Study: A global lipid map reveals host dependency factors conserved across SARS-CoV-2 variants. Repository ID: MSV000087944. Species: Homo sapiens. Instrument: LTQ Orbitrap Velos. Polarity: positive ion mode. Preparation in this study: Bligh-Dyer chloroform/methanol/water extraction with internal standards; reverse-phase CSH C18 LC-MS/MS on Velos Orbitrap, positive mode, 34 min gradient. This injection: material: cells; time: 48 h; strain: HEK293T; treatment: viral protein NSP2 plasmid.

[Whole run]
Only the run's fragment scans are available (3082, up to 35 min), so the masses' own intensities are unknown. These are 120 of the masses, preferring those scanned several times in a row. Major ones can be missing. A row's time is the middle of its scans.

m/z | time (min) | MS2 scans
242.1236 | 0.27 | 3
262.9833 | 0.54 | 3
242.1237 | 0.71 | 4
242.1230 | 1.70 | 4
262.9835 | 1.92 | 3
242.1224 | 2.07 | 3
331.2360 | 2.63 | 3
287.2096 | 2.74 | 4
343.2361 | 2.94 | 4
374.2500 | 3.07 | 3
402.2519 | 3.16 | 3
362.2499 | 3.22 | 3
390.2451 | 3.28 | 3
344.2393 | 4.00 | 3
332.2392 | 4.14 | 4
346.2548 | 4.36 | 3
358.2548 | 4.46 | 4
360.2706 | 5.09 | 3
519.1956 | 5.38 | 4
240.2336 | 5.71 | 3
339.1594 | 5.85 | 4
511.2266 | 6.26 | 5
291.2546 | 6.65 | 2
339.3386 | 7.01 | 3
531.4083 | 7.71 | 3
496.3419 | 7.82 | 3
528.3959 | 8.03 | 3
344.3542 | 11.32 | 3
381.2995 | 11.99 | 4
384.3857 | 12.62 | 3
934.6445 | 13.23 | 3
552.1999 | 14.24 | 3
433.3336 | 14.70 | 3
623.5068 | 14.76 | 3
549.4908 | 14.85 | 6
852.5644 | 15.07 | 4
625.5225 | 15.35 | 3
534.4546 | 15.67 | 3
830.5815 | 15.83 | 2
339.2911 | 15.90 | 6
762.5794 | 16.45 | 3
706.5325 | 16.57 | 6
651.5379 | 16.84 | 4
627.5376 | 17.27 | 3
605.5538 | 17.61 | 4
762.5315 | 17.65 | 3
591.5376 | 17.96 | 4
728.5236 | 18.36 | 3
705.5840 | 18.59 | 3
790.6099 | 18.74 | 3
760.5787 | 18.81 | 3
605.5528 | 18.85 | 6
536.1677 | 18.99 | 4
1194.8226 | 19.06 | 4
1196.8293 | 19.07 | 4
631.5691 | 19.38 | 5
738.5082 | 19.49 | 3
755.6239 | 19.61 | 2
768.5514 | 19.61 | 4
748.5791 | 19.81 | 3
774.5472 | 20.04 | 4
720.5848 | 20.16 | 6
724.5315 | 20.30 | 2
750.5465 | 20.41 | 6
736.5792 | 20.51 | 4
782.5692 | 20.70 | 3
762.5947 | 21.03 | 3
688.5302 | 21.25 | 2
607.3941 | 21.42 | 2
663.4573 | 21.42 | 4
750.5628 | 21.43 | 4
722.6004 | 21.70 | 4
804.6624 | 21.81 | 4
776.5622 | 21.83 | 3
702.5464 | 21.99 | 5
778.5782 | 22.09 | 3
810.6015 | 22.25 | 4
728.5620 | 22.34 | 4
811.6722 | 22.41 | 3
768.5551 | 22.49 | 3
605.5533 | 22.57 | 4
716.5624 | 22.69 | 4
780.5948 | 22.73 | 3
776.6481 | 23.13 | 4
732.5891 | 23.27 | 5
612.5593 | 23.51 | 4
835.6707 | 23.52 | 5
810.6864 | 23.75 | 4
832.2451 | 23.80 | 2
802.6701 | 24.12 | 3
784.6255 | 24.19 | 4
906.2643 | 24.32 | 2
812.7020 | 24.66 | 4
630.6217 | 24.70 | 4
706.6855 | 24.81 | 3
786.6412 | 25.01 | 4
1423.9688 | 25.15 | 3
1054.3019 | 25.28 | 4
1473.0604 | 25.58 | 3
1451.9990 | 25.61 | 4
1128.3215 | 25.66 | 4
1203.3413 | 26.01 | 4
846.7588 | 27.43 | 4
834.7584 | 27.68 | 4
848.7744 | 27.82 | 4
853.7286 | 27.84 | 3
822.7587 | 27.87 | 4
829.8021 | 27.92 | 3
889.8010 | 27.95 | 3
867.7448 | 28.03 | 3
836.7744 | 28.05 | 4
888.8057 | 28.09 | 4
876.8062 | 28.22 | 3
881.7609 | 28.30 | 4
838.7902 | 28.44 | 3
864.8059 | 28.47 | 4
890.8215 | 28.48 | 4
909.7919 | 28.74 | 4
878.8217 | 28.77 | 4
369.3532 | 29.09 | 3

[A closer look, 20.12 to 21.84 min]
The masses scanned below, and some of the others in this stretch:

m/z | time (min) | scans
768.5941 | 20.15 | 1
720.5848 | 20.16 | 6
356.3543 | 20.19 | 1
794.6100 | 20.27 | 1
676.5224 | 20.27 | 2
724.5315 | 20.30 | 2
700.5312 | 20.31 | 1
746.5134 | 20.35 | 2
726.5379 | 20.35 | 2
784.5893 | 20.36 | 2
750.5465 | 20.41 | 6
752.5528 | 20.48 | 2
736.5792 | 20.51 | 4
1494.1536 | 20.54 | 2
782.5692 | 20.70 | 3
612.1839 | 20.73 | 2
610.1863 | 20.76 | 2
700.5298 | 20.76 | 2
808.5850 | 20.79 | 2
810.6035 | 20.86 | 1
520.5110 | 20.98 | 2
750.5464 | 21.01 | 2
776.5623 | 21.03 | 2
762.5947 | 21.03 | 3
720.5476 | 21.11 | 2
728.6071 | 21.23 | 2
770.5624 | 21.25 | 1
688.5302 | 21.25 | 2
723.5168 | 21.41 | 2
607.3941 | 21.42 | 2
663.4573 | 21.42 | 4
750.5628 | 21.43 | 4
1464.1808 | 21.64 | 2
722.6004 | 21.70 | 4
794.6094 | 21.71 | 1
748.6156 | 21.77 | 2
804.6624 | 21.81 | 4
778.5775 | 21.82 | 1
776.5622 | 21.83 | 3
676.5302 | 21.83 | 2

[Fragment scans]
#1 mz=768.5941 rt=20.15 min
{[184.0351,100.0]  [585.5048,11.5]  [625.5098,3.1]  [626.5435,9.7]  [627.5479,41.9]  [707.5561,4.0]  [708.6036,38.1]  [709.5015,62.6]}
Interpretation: Ion formula probably C44H83NO7P+.

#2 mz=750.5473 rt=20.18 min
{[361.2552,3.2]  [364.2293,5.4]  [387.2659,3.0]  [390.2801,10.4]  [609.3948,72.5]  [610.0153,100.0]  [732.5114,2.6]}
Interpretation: Ion formula probably C43H77NO7P+. Much of the strong signal is not assigned to this ion.

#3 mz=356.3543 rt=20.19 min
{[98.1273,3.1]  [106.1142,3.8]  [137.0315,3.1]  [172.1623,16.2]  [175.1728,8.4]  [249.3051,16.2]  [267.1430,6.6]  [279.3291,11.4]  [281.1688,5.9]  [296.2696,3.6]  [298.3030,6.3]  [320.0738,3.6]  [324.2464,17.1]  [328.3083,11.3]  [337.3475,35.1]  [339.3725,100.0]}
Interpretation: Composition C22H46NO2+; not identified further.

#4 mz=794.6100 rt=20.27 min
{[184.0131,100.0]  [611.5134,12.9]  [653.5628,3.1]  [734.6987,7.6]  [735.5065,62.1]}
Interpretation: Ion formula probably C46H85NO7P+.

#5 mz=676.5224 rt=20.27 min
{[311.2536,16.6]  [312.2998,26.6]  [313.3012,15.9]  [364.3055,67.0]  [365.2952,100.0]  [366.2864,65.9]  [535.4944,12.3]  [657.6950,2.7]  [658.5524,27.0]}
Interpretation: Ion formula probably C37H73NO7P+. The selected precursor is its M+2 isotope peak.

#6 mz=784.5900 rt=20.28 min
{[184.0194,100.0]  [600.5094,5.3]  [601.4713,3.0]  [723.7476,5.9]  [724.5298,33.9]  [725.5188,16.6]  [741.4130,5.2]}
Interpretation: Ion formula probably C44H83NO8P+. Much of the strong signal is not assigned to this ion.

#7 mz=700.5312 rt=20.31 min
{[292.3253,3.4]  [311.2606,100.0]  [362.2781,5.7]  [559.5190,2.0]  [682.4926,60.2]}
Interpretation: Composition C39H75NO7P+; not identified further. Estimated probability 1.00. Class: Glycerophospholipids.
Peaks: 311.2606 C19H35O3+

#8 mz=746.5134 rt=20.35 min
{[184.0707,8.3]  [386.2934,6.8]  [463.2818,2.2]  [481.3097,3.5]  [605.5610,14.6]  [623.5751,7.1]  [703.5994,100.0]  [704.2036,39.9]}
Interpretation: Ion formula probably C41H74NNaO7P+. This scan alone may not settle the call. Much of the strong signal is not assigned to this ion.

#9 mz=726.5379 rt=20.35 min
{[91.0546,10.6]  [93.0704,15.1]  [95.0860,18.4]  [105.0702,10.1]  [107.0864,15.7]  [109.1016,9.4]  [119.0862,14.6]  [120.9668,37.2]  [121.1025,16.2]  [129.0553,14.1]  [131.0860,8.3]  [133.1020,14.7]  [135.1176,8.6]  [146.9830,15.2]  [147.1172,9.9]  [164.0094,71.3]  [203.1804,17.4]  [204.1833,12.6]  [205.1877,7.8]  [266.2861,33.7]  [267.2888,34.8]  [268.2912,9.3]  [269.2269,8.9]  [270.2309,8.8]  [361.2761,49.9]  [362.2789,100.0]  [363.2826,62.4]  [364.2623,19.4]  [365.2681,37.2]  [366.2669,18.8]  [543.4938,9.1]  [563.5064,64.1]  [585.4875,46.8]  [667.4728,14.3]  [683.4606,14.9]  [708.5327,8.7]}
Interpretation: Ion formula probably C41H75NO7P+. The selected precursor is its M+2 isotope peak. Estimated probability 0.86.

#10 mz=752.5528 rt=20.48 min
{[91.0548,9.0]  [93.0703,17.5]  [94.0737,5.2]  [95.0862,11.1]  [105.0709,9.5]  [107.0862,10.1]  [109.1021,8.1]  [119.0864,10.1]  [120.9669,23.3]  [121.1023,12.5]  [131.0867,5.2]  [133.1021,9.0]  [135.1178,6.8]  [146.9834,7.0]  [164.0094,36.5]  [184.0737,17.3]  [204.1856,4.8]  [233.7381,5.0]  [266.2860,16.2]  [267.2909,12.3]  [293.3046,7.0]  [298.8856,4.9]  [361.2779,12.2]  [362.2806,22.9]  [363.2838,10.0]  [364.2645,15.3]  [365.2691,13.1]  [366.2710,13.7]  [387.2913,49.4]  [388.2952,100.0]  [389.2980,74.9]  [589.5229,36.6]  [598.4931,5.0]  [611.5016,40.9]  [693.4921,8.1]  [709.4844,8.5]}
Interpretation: Small ions: 135.1178 C10H15+, 133.1021 C10H13+, 131.0867 C10H11+, 121.1023 C9H13+, 119.0864 C9H11+, 109.1021 C8H13+, 107.0862 C8H11+, 105.0709 C8H9+, 95.0862 C7H11+, 93.0703 C7H9+, 91.0548 C7H7+. Formula: undetermined. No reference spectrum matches.

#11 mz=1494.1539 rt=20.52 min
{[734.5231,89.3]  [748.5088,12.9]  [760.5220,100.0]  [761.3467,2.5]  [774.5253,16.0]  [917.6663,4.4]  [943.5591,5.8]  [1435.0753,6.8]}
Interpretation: Ion formula probably C80H164N2NaO16P2+. This ion alone may not settle the call. Much of the strong signal is not assigned to this ion.

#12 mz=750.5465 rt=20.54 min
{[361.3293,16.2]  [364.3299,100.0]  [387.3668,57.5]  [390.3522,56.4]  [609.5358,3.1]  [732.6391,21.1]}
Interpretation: Ion formula probably C43H77NO7P+. This scan alone may not settle the call. Much of the strong signal is not assigned to this ion.

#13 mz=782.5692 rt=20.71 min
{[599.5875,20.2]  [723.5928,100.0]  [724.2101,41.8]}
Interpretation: Ion formula probably C42H82NNaO8P+. This scan alone may not settle the call.

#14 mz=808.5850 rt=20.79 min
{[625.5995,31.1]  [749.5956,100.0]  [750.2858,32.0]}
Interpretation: Composition C44H84NNaO8P+; not identified further. This scan alone may not settle the call.

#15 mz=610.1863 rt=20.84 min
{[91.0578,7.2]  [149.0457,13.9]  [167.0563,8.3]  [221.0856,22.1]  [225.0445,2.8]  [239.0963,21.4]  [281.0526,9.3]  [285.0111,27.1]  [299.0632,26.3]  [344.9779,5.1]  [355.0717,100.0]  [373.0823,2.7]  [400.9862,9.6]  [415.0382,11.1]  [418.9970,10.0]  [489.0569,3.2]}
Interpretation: Reads as siloxane background ion. Estimated probability 0.95.

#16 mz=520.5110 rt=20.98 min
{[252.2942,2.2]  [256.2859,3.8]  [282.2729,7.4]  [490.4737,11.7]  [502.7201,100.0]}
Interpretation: Composition C34H66NO2+; not identified further. This scan alone may not settle the call. Much of the strong signal is not assigned to this ion.

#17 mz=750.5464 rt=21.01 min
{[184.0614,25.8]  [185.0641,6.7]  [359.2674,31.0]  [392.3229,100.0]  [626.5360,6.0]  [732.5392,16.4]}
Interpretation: Ion formula probably C43H77NO7P+. This scan alone may not settle the call. Estimated probability 0.83.
Peaks: 732.5392 C43H75NO6P+ | 184.0614 C8H10NO4+

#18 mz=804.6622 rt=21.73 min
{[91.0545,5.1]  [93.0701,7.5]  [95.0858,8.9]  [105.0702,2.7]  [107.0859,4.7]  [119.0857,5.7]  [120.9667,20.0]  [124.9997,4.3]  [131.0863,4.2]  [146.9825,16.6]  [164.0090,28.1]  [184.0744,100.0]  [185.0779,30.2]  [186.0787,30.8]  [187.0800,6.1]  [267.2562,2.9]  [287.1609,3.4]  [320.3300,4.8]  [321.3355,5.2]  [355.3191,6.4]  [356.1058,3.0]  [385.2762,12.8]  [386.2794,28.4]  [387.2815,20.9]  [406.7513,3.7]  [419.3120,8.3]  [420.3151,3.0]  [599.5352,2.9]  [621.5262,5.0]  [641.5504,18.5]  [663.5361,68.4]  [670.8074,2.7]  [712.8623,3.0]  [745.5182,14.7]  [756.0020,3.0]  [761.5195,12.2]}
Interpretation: Small ions: 119.0857 C9H11+, 95.0858 C7H11+, 93.0701 C7H9+, 91.0545 C7H7+. Formula: undetermined. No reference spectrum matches.

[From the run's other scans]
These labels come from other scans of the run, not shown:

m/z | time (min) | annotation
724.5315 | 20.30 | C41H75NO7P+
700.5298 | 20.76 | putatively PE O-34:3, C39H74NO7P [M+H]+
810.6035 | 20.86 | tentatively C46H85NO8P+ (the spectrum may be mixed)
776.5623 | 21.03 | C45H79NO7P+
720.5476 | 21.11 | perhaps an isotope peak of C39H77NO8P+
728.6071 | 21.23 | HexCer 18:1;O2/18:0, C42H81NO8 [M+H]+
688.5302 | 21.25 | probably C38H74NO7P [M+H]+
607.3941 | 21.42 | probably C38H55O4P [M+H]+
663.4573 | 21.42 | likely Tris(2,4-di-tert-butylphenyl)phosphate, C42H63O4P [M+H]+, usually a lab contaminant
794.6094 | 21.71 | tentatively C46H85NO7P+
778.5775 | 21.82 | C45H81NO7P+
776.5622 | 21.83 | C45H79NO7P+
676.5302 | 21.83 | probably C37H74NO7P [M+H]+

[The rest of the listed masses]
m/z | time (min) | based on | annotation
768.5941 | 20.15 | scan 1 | tentatively C44H83NO7P+
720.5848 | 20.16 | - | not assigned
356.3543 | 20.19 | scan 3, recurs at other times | probably C22H46NO2+ (perhaps background, or a peak's tail)
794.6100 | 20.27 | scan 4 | tentatively C46H85NO7P+
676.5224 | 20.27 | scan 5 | perhaps an isotope peak of C37H73NO7P+
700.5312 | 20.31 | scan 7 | C39H75NO7P+
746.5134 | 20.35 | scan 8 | tentatively C41H74NNaO7P+ (the spectrum may be mixed)
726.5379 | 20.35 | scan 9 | perhaps an isotope peak of C41H75NO7P+
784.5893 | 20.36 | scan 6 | tentatively C44H83NO8P+ (the spectrum may be mixed)
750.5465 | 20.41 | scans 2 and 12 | tentatively C43H77NO7P+ (the spectrum may be mixed)
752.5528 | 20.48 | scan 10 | not assigned
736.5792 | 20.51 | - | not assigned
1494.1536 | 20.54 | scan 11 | tentatively C80H164N2NaO16P2+ (the spectrum may be mixed)
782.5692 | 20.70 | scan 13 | tentatively C42H82NNaO8P+
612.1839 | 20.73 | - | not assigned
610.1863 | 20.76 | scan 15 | probably a siloxane background ion
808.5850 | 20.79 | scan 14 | probably C44H84NNaO8P+
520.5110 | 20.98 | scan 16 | probably C34H66NO2+ (the spectrum may be mixed)
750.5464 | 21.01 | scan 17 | tentatively C43H77NO7P+
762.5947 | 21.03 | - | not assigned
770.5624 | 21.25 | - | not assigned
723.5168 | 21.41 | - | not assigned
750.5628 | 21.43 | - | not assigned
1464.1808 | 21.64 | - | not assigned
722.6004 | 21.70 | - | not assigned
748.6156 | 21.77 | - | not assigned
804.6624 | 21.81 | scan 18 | not assigned